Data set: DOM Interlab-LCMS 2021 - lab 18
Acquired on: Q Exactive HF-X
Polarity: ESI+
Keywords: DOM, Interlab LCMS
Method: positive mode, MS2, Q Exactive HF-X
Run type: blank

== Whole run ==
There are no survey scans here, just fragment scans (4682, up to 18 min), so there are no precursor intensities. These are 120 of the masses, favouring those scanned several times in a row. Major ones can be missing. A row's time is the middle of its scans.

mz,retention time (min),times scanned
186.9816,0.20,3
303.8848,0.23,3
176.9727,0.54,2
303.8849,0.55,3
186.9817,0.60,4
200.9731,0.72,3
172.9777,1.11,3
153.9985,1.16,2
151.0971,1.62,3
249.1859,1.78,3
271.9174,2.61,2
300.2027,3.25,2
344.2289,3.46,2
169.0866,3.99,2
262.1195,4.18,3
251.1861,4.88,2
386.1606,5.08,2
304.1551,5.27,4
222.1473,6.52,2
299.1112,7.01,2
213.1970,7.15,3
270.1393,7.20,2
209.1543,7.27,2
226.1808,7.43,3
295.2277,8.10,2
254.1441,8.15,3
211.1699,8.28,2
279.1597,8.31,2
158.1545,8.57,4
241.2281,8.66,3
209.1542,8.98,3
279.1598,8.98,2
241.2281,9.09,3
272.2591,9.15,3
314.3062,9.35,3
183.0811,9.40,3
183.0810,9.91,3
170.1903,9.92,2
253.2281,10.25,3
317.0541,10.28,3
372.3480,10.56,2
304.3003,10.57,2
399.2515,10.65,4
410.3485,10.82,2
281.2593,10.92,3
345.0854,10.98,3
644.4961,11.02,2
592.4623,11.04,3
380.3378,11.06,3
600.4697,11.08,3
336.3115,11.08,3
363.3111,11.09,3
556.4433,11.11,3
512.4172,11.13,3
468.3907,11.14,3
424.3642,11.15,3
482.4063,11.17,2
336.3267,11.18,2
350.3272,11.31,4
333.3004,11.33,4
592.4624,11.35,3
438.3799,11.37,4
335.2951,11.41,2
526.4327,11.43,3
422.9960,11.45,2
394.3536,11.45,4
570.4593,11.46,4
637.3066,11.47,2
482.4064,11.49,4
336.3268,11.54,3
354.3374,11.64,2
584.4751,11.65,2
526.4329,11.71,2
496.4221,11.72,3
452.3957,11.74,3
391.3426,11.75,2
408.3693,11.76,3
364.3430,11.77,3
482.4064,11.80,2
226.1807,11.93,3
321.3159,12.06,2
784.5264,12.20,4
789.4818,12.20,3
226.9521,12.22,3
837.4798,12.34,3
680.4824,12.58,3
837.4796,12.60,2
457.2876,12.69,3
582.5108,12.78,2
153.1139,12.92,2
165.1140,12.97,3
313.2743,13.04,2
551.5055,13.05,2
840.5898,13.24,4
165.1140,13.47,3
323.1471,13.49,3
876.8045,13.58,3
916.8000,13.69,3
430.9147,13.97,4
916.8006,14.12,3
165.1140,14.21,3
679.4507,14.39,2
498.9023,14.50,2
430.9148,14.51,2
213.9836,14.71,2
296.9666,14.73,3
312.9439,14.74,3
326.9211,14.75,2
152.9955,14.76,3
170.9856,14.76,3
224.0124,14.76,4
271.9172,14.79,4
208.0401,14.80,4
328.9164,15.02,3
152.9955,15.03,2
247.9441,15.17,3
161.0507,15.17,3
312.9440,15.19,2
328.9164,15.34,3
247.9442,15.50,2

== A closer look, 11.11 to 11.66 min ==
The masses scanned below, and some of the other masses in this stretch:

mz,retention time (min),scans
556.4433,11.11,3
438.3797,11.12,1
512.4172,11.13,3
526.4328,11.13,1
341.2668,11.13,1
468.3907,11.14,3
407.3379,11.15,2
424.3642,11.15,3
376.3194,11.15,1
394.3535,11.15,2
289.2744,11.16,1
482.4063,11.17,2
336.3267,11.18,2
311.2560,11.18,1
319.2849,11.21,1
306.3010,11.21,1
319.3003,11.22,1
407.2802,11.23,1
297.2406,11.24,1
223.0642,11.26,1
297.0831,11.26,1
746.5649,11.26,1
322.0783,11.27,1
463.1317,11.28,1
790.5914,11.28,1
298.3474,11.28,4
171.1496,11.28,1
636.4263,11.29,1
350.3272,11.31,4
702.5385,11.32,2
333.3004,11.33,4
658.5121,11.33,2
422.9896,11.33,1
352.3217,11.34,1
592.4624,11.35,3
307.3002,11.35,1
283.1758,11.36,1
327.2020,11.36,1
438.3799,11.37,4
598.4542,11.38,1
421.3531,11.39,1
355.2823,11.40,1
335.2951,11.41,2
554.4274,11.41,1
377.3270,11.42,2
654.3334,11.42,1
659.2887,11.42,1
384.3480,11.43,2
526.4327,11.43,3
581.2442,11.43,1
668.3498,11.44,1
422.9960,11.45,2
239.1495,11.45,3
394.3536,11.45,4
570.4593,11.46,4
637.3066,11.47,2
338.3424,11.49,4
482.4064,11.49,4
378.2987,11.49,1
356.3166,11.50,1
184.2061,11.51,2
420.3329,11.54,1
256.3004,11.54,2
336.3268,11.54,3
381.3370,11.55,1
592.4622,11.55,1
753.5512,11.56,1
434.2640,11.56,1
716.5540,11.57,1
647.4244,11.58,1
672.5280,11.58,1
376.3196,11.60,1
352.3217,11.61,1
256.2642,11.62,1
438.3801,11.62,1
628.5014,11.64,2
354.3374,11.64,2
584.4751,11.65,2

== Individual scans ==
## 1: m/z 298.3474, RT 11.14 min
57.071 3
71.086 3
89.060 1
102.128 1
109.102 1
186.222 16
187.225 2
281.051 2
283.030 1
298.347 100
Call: Composition C20H44N+; not identified further. Estimated probability 0.97. Likely class: Organonitrogen compounds.
Fragment ions:
- 298.347 C20H44N+ (precursor)
- 186.222 C12H28N+
- 102.128 C6H16N+
- 71.086 C5H11+
- 57.071 C4H9+

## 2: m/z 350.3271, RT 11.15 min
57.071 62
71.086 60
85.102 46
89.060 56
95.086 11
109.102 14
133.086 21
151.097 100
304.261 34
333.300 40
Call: Tentatively 2-[2-(2-tridecoxyethoxy)ethoxy]ethanol, CCCCCCCCCCCCCOCCOCCOCCO or a related isomer (C19H40O4, [M+NH4]+). Estimated probability 0.56. Likely class: Organooxygen compounds.
Fragment ions:
- 151.097 C6H15O4+
- 109.102 C8H13+
- 95.086 C7H11+
- 85.102 C6H13+
- 71.086 C5H11+
- 57.071 C4H9+

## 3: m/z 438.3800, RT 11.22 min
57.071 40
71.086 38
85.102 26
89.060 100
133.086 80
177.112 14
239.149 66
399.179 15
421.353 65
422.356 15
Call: Ion C23H52NO6+, likely [M+NH4]+ of C23H48O6; structure open. Estimated probability 0.96. Likely class: Organooxygen compounds.
Fragment ions:
- 421.353 C23H49O6+
- 239.149 C10H23O6+
- 85.102 C6H13+
- 71.086 C5H11+
- 57.071 C4H9+

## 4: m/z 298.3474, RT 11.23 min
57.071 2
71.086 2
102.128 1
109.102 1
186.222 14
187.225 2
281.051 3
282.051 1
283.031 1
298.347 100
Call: Composition C20H44N+; not identified further. Estimated probability 1.00. Likely class: Organonitrogen compounds.
Fragment ions:
- 298.347 C20H44N+ (precursor)
- 186.222 C12H28N+
- 102.128 C6H16N+
- 71.086 C5H11+
- 57.071 C4H9+

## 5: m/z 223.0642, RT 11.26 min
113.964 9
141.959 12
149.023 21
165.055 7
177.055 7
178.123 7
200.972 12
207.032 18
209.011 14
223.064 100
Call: Not annotated.

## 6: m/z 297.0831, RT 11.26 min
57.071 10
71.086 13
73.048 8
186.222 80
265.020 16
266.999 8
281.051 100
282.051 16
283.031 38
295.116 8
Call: By mass alone: 71.086 C5H11+, 57.071 C4H9+.

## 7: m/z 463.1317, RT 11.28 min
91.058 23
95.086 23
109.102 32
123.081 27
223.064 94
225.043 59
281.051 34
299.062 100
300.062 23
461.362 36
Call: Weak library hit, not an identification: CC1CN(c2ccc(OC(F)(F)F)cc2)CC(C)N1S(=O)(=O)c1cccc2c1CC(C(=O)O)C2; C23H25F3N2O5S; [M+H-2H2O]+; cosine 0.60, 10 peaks. By mass alone: 123.081 C8H11O+, 109.102 C8H13+, 95.086 C7H11+.

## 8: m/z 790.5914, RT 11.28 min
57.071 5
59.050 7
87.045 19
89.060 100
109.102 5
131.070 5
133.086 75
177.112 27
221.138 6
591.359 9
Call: Ion C39H84NO14+, likely [M+NH4]+ of C39H80O14; structure open. Estimated probability 0.74. Likely class: Organooxygen compounds.
Fragment ions:
- 591.359 C26H55O14+
- 177.112 C8H17O4+
- 133.086 C6H13O3+
- 131.070 C6H11O3+
- 109.102 C8H13+
- 89.060 C4H9O2+
- 87.045 C4H7O2+
- 59.050 C3H7O+
- 57.071 C4H9+

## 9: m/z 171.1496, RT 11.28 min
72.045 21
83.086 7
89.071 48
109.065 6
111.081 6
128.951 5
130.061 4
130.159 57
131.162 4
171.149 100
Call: Ion C9H19N2O+, likely [M+H]+ of C9H18N2O; structure open. Estimated probability 0.87.
Fragment ions:
- 171.149 C9H19N2O+ (precursor)
- 111.081 C7H11O+
- 89.071 C3H9N2O+
- 83.086 C6H11+
- 72.045 C3H6NO+

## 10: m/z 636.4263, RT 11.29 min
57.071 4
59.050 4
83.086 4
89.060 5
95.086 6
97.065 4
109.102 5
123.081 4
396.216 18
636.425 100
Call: Ranked ion formulas (unconfirmed): C32H63NO9P+ 0.57. Top candidate: [M+H]+ of C32H62NO9P. Under C32H63NO9P+: assigned ions: 396.216 C17H35NO7P+, 123.081 C8H11O+, 109.102 C8H13+, 97.065 C6H9O+, 95.086 C7H11+, 83.086 C6H11+, 59.050 C3H7O+, 57.071 C4H9+.

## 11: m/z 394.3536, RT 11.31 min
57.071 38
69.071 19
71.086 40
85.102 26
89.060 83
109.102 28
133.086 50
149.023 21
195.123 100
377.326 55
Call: Ion C21H48NO5+, likely [M+NH4]+ of C21H44O5; structure open. Estimated probability 0.94. Likely class: Organooxygen compounds.
Fragment ions:
- 377.326 C21H45O5+
- 195.123 C8H19O5+
- 109.102 C8H13+
- 85.102 C6H13+
- 71.086 C5H11+
- 69.071 C5H9+
- 57.071 C4H9+

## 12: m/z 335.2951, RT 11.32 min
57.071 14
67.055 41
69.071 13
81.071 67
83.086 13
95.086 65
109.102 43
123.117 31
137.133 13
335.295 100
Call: Composition C22H39O2+; not identified further. Estimated probability 1.00. Likely class: Fatty Acyls.
Fragment ions:
- 335.295 C22H39O2+ (precursor)
- 137.133 C10H17+
- 123.117 C9H15+
- 109.102 C8H13+
- 95.086 C7H11+
- 83.086 C6H11+
- 81.071 C6H9+
- 69.071 C5H9+
- 67.055 C5H7+
- 57.071 C4H9+

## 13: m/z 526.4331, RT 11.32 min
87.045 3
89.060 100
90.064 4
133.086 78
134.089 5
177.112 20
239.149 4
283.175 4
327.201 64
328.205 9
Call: Ion C27H60NO8+, likely [M+NH4]+ of C27H56O8; structure open. Estimated probability 0.99. Likely class: Organooxygen compounds.
Fragment ions:
- 327.201 C14H31O8+
- 283.175 C12H27O7+
Chance of each structure for C27H56O8 [M+NH4]+:
- 0.19 CCCCCCCCCCCCCOCCOCCOCCOCCOCCOCCOCCO
- 0.10 CCCCCCCCCCCC(C)OCCOCCOCCOCCOCCOCCOCCO (in silico)
- 0.71 none of these

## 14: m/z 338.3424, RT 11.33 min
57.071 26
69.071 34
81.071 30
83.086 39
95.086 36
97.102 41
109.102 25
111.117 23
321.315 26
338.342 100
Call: Composition C22H44NO+; not identified further. Estimated probability 1.00. Likely class: Fatty Acyls.
Fragment ions:
- 338.342 C22H44NO+ (precursor)
- 321.315 C22H41O+
- 111.117 C8H15+
- 109.102 C8H13+
- 97.102 C7H13+
- 95.086 C7H11+
- 83.086 C6H11+
- 81.071 C6H9+
- 69.071 C5H9+
- 57.071 C4H9+

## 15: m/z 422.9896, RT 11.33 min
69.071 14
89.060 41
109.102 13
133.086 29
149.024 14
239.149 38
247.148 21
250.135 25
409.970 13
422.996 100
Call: By mass alone: 133.086 C6H13O3+, 109.102 C8H13+, 89.060 C4H9O2+, 69.071 C5H9+.

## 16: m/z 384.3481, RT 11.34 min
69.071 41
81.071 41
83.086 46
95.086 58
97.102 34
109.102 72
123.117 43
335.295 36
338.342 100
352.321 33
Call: Ion C23H46NO3+, likely [M+H]+ of C23H45NO3; structure open. Estimated probability 0.93.
Fragment ions:
- 352.321 C22H42NO2+
- 338.342 C22H44NO+
- 335.295 C22H39O2+
- 123.117 C9H15+
- 109.102 C8H13+
- 97.102 C7H13+
- 95.086 C7H11+
- 83.086 C6H11+
- 81.071 C6H9+
- 69.071 C5H9+
Chance of each structure for C23H45NO3 [M+H]+:
- 0.10 23-amino-23-oxotricosanoic acid, NC(=O)CCCCCCCCCCCCCCCCCCCCCC(=O)O
- 0.90 none of these

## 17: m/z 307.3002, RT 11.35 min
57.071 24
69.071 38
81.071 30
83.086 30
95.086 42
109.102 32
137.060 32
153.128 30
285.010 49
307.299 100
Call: Composition C21H39O+; not identified further. Estimated probability 0.99.
Fragment ions:
- 307.299 C21H39O+ (precursor)
- 153.128 C10H17O+
- 109.102 C8H13+
- 95.086 C7H11+
- 83.086 C6H11+
- 81.071 C6H9+
- 69.071 C5H9+
- 57.071 C4H9+

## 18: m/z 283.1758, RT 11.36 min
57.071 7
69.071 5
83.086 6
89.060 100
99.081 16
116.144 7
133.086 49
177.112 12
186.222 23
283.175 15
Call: Formula C12H26O7, ion [M+H]+. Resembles Hexaethylene glycol (OCCOCCOCCOCCOCCOCCO) but not peak for peak; possibly an isomer. (Organic oxygen compounds > Organooxygen compounds).
Fragment ions:
- 283.175 C12H27O7+ (precursor)
- 177.112 C8H17O4+
- 133.086 C6H13O3+
- 89.060 C4H9O2+

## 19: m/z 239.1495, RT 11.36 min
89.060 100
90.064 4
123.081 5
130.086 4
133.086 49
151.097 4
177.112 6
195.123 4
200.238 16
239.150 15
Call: Composition C10H23O6+; not identified further. Estimated probability 1.00. Likely class: Organooxygen compounds. May be an in-source fragment.
Fragment ions:
- 239.150 C10H23O6+ (precursor)
- 177.112 C8H17O4+
- 151.097 C6H15O4+
- 133.086 C6H13O3+
- 123.081 C8H11O+
- 89.060 C4H9O2+

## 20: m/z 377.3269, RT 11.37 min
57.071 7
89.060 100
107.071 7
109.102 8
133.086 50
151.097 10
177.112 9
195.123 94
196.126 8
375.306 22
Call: Comes out with scan 11, and together they fit one molecule, C21H44O5, as [M+NH4]+ there and [M+H]+ here. Tentatively 2-[2-[2-(2-tridecoxyethoxy)ethoxy]ethoxy]ethanol, CCCCCCCCCCCCCOCCOCCOCCOCCO or a related isomer (C21H44O5, [M+H]+). Estimated probability 0.59. Likely class: Organooxygen compounds.
Fragment ions:
- 195.123 C8H19O5+
- 151.097 C6H15O4+
- 109.102 C8H13+
- 107.071 C4H11O3+
- 57.071 C4H9+

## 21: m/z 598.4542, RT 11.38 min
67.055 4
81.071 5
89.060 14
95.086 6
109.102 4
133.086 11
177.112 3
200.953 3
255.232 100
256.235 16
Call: Tentatively CCCCCCCCCCCCCC(=O)OCCOCCOCCOCCOCCOCCOCCOCCO or a related isomer (C30H60O10, [M+NH4]+). Estimated probability 0.66. Likely class: Fatty Acyls.
Fragment ions:
- 255.232 C16H31O2+
- 133.086 C6H13O3+
- 95.086 C7H11+
- 89.060 C4H9O2+
- 81.071 C6H9+
- 67.055 C5H7+

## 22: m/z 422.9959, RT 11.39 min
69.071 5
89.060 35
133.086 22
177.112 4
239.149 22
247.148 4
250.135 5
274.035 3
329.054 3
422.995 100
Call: By mass alone: 133.086 C6H13O3+, 89.060 C4H9O2+, 69.071 C5H9+.

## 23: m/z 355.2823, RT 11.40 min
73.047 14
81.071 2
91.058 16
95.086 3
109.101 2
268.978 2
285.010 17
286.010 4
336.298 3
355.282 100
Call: Reads as siloxane background ion. Estimated probability 0.95.

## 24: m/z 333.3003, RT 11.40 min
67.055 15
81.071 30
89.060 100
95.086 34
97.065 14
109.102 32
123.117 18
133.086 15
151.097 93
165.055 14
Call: This mass peaks at the same time as that of scan 2, and together they fit one molecule, C19H40O4, as [M+NH4]+ there and [M+H]+ here. So this ion is probably C19H41O4+.
Fragment ions:
- 151.097 C6H15O4+
- 123.117 C9H15+
- 109.102 C8H13+
- 97.065 C6H9O+
- 95.086 C7H11+
- 81.071 C6H9+
- 67.055 C5H7+
Chance of each structure for C19H40O4 [M+H]+:
- 0.50 2-[2-(2-tridecoxyethoxy)ethoxy]ethanol, CCCCCCCCCCCCCOCCOCCOCCO
- 0.50 none of these

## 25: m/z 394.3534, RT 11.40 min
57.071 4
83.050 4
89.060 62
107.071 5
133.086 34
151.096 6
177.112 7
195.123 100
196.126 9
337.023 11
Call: Appears at about the same time as scan 20, and the two masses fit one molecule, C21H44O5, as [M+H]+ there and [M+NH4]+ here. So this ion is probably C21H48NO5+.
Fragment ions:
- 195.123 C8H19O5+
- 151.096 C6H15O4+
- 107.071 C4H11O3+
Chance of each structure for C21H44O5 [M+NH4]+:
- 0.13 2-[2-[2-(2-tridecoxyethoxy)ethoxy]ethoxy]ethanol, CCCCCCCCCCCCCOCCOCCOCCOCCO
- 0.06 2-[2-[2-(2-tridecan-7-yloxyethoxy)ethoxy]ethoxy]ethanol, CCCCCCC(CCCCCC)OCCOCCOCCOCCO
- 0.04 CCCCCCCCCCCC(C)OCCOCCOCCOCCO (in silico)
- 0.77 none of these

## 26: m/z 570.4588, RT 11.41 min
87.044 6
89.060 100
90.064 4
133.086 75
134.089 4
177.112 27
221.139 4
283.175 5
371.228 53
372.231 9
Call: Ion C29H64NO9+, likely [M+NH4]+ of C29H60O9; structure open. Estimated probability 0.96. Likely class: Organooxygen compounds.
Fragment ions:
- 371.228 C16H35O9+
- 177.112 C8H17O4+
- 133.086 C6H13O3+
- 89.060 C4H9O2+
- 87.044 C4H7O2+
Chance of each structure for C29H60O9 [M+NH4]+:
- 0.26 CCCCCCCCCCCC(C)OCCOCCOCCOCCOCCOCCOCCOCCO
- 0.14 CCCCCCCCCCCCCOCCOCCOCCOCCOCCOCCOCCOCCO
- 0.04 CCCCCCCCCCC(CC)OCCOCCOCCOCCOCCOCCOCCOCCO (in silico)
- 0.03 CCCCCCC(CCCCCC)OCCOCCOCCOCCOCCOCCOCCOCCO (in silico)
- 0.53 none of these

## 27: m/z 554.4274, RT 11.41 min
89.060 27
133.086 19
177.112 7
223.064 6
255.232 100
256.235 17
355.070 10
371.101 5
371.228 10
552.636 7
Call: Tentatively CCCCCCCCCCCCCC(=O)OCCOCCOCCOCCOCCOCCOCCO or a related isomer (C28H56O9, [M+NH4]+). Estimated probability 0.69. Likely class: Fatty Acyls.
Fragment ions:
- 371.228 C16H35O9+
- 255.232 C16H31O2+
- 177.112 C8H17O4+
- 133.086 C6H13O3+
- 89.060 C4H9O2+

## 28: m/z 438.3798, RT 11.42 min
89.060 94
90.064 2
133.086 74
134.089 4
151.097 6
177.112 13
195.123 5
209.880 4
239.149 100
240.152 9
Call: Ion C23H52NO6+, likely [M+NH4]+ of C23H48O6; structure open. Estimated probability 0.90. Likely class: Organooxygen compounds.
Fragment ions:
- 239.149 C10H23O6+
- 195.123 C8H19O5+
- 151.097 C6H15O4+
Chance of each structure for C23H48O6 [M+NH4]+:
- 0.13 2-[2-[2-[2-(2-tridecoxyethoxy)ethoxy]ethoxy]ethoxy]ethanol, CCCCCCCCCCCCCOCCOCCOCCOCCOCCO
- 0.08 CCCCCCCCCCCC(C)OCCOCCOCCOCCOCCO (in silico)
- 0.03 CCCCCCCC(CCCCC)OCCOCCOCCOCCOCCO
- 0.76 none of these

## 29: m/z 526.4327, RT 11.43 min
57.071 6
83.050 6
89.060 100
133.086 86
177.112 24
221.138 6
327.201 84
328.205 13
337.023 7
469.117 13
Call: Ion C27H60NO8+, likely [M+NH4]+ of C27H56O8; structure open. Estimated probability 0.96. Likely class: Organooxygen compounds.
Fragment ions:
- 327.201 C14H31O8+
- 83.050 C5H7O+
- 57.071 C4H9+
Chance of each structure for C27H56O8 [M+NH4]+:
- 0.19 CCCCCCCCCCCCCOCCOCCOCCOCCOCCOCCOCCO
- 0.10 CCCCCCCCCCCC(C)OCCOCCOCCOCCOCCOCCOCCO (in silico)
- 0.71 none of these

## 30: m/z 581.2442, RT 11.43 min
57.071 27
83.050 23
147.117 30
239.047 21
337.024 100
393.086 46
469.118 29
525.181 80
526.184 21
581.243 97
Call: Neutral losses: C4H8 to 525.181. By mass alone: 147.117 C11H15+, 83.050 C5H7O+, 57.071 C4H9+.

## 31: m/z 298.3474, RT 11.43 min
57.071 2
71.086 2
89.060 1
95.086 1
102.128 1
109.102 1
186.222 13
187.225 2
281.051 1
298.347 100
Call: Composition C20H44N+; not identified further. Estimated probability 0.97. Likely class: Organonitrogen compounds.
Fragment ions:
- 298.347 C20H44N+ (precursor)
- 186.222 C12H28N+
- 102.128 C6H16N+
- 71.086 C5H11+
- 57.071 C4H9+

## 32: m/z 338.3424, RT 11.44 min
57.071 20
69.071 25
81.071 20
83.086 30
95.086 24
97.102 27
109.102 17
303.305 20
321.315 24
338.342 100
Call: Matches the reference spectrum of FA 22:1 amide: C22H43NO, ion [M+H]+. Belongs to fatty acid amide.
Fragment ions:
- 338.342 C22H44NO+ (precursor)
- 321.315 C22H41O+
- 303.305 C22H39+
- 109.102 C8H13+
- 97.102 C7H13+
- 95.086 C7H11+
- 83.086 C6H11+
- 81.071 C6H9+
- 69.071 C5H9+
- 57.071 C4H9+

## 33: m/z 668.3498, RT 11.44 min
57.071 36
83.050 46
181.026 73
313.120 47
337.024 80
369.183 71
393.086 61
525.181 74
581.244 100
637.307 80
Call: Neutral losses: CH5N to 637.307. By mass alone: 83.050 C5H7O+, 57.071 C4H9+.

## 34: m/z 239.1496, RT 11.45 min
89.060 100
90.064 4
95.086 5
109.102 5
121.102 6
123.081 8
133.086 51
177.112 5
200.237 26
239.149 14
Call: [M+H]+ of C10H22O6: pentaethylene glycol, OCCOCCOCCOCCOCCO. Estimated probability 0.93. Likely class: Organooxygen compounds.
Fragment ions:
- 239.149 C10H23O6+ (precursor)
- 177.112 C8H17O4+
- 133.086 C6H13O3+
- 123.081 C8H11O+
- 121.102 C9H13+
- 109.102 C8H13+
- 95.086 C7H11+
- 89.060 C4H9O2+
Chance of each structure for C10H22O6 [M+H]+:
- 0.93 pentaethylene glycol, OCCOCCOCCOCCOCCO
- 0.07 none of these

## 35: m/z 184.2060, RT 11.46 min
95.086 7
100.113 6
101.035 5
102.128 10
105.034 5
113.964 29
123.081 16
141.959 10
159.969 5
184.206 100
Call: Tentative composition C12H26N+.

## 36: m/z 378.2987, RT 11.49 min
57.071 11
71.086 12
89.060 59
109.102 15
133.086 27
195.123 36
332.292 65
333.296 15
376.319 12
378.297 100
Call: Tentative composition C21H41NNaO3+. This ion alone may not settle the call. Estimated probability 0.82.
Fragment ions:
- 378.297 C21H41NNaO3+ (precursor)
- 109.102 C8H13+
- 71.086 C5H11+
- 57.071 C4H9+

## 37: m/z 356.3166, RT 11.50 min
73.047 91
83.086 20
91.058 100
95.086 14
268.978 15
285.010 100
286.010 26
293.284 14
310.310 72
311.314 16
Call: Tentative composition C21H42NO3+.

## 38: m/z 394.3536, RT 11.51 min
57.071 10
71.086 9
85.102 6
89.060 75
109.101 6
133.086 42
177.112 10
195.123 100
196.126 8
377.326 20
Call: Appears at about the same time as scan 20, and the two masses fit one molecule, C21H44O5, as [M+H]+ there and [M+NH4]+ here. The ion is then C21H48NO5+.
Fragment ions:
- 195.123 C8H19O5+
- 109.101 C8H13+
- 85.102 C6H13+
- 71.086 C5H11+
- 57.071 C4H9+

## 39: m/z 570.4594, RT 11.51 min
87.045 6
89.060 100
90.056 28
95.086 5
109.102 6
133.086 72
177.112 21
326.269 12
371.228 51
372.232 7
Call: Composition C29H64NO9+; not identified further. Estimated probability 0.97. Likely class: Organooxygen compounds.
Fragment ions:
- 371.228 C16H35O9+
- 177.112 C8H17O4+
- 133.086 C6H13O3+
- 109.102 C8H13+
- 95.086 C7H11+
- 89.060 C4H9O2+
- 87.045 C4H7O2+

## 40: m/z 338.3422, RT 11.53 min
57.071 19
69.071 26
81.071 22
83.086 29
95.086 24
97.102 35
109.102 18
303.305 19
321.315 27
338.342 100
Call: Composition C22H44NO+; not identified further. Estimated probability 1.00. Likely class: Fatty Acyls.
Fragment ions:
- 338.342 C22H44NO+ (precursor)
- 321.315 C22H41O+
- 303.305 C22H39+
- 109.102 C8H13+
- 97.102 C7H13+
- 95.086 C7H11+
- 83.086 C6H11+
- 81.071 C6H9+
- 69.071 C5H9+
- 57.071 C4H9+

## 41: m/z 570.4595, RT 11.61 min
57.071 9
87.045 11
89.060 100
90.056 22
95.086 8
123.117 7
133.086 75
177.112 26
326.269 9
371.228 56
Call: Composition C29H64NO9+; not identified further. Estimated probability 0.97. Likely class: Organooxygen compounds.
Fragment ions:
- 371.228 C16H35O9+
- 177.112 C8H17O4+
- 133.086 C6H13O3+
- 123.117 C9H15+
- 95.086 C7H11+
- 89.060 C4H9O2+
- 87.045 C4H7O2+
- 57.071 C4H9+

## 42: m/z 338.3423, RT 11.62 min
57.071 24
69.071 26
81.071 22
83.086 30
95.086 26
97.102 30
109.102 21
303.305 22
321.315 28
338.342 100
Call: Lipid FA 22:1 amide (C22H43NO, [M+H]+), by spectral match. (fatty acid amide).
Fragment ions:
- 338.342 C22H44NO+ (precursor)
- 321.315 C22H41O+
- 303.305 C22H39+
- 109.102 C8H13+
- 97.102 C7H13+
- 95.086 C7H11+
- 83.086 C6H11+
- 81.071 C6H9+
- 69.071 C5H9+
- 57.071 C4H9+

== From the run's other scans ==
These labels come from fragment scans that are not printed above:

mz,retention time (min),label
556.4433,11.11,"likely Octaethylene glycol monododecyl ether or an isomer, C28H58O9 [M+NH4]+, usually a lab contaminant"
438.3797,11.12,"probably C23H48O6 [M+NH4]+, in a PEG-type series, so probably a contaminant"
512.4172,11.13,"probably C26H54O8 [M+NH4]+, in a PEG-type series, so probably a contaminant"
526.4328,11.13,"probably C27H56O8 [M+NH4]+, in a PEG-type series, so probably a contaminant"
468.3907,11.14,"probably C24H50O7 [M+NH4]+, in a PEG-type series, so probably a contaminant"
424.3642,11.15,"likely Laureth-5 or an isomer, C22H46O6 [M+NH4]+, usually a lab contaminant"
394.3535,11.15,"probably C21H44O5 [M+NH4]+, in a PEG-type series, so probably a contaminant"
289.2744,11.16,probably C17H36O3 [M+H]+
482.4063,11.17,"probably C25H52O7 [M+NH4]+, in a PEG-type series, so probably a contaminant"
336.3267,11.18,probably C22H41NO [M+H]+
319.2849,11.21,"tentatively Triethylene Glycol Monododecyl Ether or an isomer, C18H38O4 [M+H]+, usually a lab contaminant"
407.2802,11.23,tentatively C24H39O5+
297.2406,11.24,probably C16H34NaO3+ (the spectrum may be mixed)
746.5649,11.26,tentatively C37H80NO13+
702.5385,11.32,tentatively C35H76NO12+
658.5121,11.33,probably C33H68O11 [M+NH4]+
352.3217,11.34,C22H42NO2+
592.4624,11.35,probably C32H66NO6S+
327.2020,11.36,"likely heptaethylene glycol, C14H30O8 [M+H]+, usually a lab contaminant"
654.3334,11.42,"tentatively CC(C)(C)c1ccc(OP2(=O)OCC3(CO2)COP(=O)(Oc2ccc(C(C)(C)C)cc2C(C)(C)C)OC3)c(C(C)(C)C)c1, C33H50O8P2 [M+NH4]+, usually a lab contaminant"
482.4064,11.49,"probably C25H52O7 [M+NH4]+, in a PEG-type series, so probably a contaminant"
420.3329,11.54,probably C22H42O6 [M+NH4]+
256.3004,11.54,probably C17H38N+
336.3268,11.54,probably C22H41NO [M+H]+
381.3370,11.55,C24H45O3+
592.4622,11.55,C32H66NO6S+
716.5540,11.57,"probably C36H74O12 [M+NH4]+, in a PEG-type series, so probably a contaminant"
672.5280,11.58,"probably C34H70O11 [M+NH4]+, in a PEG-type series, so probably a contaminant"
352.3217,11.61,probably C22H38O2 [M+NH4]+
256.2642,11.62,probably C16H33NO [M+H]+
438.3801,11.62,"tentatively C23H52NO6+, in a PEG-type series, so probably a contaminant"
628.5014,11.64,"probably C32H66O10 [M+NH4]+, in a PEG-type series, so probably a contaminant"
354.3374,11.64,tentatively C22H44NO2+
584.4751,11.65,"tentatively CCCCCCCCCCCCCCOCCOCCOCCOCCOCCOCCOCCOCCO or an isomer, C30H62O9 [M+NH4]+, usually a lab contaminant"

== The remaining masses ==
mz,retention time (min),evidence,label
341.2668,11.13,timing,"probably [M+Na]+ of the molecule that gives 319.2849 (tentatively Triethylene Glycol Monododecyl Ether or an isomer), usually a lab contaminant"
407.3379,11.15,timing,"probably [M+H]+ of the molecule that gives 424.3642 (likely Laureth-5 or an isomer), usually a lab contaminant"
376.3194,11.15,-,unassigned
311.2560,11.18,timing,probably [M+Na]+ of the molecule that gives 289.2744 (C17H36O3)
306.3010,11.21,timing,probably [M+NH4]+ of the molecule that gives 289.2744 (C17H36O3)
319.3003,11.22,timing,probably [M+H-NH3]+ of the molecule that gives 336.3267 (C22H41NO)
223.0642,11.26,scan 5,unassigned
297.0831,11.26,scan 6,unassigned
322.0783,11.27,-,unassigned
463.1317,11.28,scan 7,unassigned
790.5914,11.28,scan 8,probably C39H80O14 [M+NH4]+
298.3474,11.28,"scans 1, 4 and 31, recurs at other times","C20H44N+ (perhaps background, or a peak's tail)"
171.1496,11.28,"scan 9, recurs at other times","probably C9H18N2O [M+H]+ (perhaps background, or a peak's tail)"
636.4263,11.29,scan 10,unassigned
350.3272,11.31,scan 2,"tentatively 2-[2-(2-tridecoxyethoxy)ethoxy]ethanol or an isomer, C19H40O4 [M+NH4]+, usually a lab contaminant"
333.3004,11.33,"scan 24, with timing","probably [M+H]+ of the molecule that gives 350.3272 (tentatively 2-[2-(2-tridecoxyethoxy)ethoxy]ethanol or an isomer), usually a lab contaminant"
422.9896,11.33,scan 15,unassigned
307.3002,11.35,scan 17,C21H39O+
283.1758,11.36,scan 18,"tentatively Hexaethylene glycol or an isomer, C12H26O7 [M+H]+, usually a lab contaminant"
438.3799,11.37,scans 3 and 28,"probably C23H48O6 [M+NH4]+, in a PEG-type series, so probably a contaminant"
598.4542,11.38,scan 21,"tentatively CCCCCCCCCCCCCC(=O)OCCOCCOCCOCCOCCOCCOCCOCCO or an isomer, C30H60O10 [M+NH4]+, usually a lab contaminant"
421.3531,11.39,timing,"probably [M+H]+ of the molecule that gives 438.3799 (C23H48O6), in a PEG-type series, so probably a contaminant"
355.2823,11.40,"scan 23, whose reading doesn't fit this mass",unassigned
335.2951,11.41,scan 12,C22H39O2+
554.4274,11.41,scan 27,"tentatively CCCCCCCCCCCCCC(=O)OCCOCCOCCOCCOCCOCCOCCO or an isomer, C28H56O9 [M+NH4]+, usually a lab contaminant"
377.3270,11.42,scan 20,"tentatively 2-[2-[2-(2-tridecoxyethoxy)ethoxy]ethoxy]ethanol or an isomer, C21H44O5 [M+H]+, usually a lab contaminant"
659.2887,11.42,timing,"probably [M+Na]+ of the molecule that gives 654.3334 (C33H50O8P2), usually a lab contaminant"
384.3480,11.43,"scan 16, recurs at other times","probably C23H45NO3 [M+H]+ (perhaps background, or a peak's tail)"
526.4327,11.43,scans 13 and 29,"probably C27H56O8 [M+NH4]+, in a PEG-type series, so probably a contaminant"
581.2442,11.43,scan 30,unassigned
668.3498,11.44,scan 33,unassigned
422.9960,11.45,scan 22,unassigned
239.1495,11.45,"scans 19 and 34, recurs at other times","pentaethylene glycol, C10H22O6 [M+H]+, usually a lab contaminant (perhaps background, or a peak's tail)"
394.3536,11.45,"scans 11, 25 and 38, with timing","probably [M+NH4]+ of the molecule that gives 377.3270 (C21H44O5), usually a lab contaminant"
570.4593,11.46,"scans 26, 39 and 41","probably C29H60O9 [M+NH4]+, in a PEG-type series, so probably a contaminant"
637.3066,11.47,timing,"probably [M+H]+ of the molecule that gives 654.3334 (C33H50O8P2), usually a lab contaminant"
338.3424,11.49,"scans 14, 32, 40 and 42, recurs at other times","putatively FA 22:1 amide, C22H43NO [M+H]+, usually a lab contaminant (perhaps background, or a peak's tail)"
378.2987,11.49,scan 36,tentatively C21H41NNaO3+
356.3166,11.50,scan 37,tentatively C21H42NO3+
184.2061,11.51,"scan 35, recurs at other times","tentatively C12H26N+ (perhaps background, or a peak's tail)"
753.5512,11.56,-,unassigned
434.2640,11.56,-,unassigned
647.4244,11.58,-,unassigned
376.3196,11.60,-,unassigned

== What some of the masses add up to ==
- At 11.15 min, 2 masses probably come from one molecule, likely Laureth-5 or an isomer (C22H46O6), usually a lab contaminant: 424.3642 [M+NH4]+ and 407.3379 [M+H]+.
- At 11.16 min, 3 masses probably come from one molecule, C17H36O3: 289.2744 [M+H]+, 311.2560 [M+Na]+ and 306.3010 [M+NH4]+.
- At 11.18 min, 2 masses probably come from one molecule, C22H41NO: 336.3267 [M+H]+ and 319.3003 [M+H-NH3]+.
- At 11.21 min, 2 masses probably come from one molecule, tentatively Triethylene Glycol Monododecyl Ether or an isomer (C18H38O4), usually a lab contaminant: 319.2849 [M+H]+ and 341.2668 [M+Na]+.
- At 11.31 min, 2 masses probably come from one molecule, tentatively 2-[2-(2-tridecoxyethoxy)ethoxy]ethanol or an isomer (C19H40O4), usually a lab contaminant: 350.3272 [M+NH4]+ and 333.3004 [M+H]+.
- At 11.37 min, 2 masses probably come from one molecule, C23H48O6, in a PEG-type series, so probably a contaminant: 438.3799 [M+NH4]+ and 421.3531 [M+H]+.
- At 11.42 min, 2 masses probably come from one molecule, tentatively 2-[2-[2-(2-tridecoxyethoxy)ethoxy]ethoxy]ethanol or an isomer (C21H44O5), usually a lab contaminant: 377.3270 [M+H]+ and 394.3536 [M+NH4]+.
- At 11.42 min, 3 masses probably come from one molecule, tentatively CC(C)(C)c1ccc(OP2(=O)OCC3(CO2)COP(=O)(Oc2ccc(C(C)(C)C)cc2C(C)(C)C)OC3)c(C(C)(C)C)c1 (C33H50O8P2), usually a lab contaminant: 654.3334 [M+NH4]+, 637.3066 [M+H]+ and 659.2887 [M+Na]+.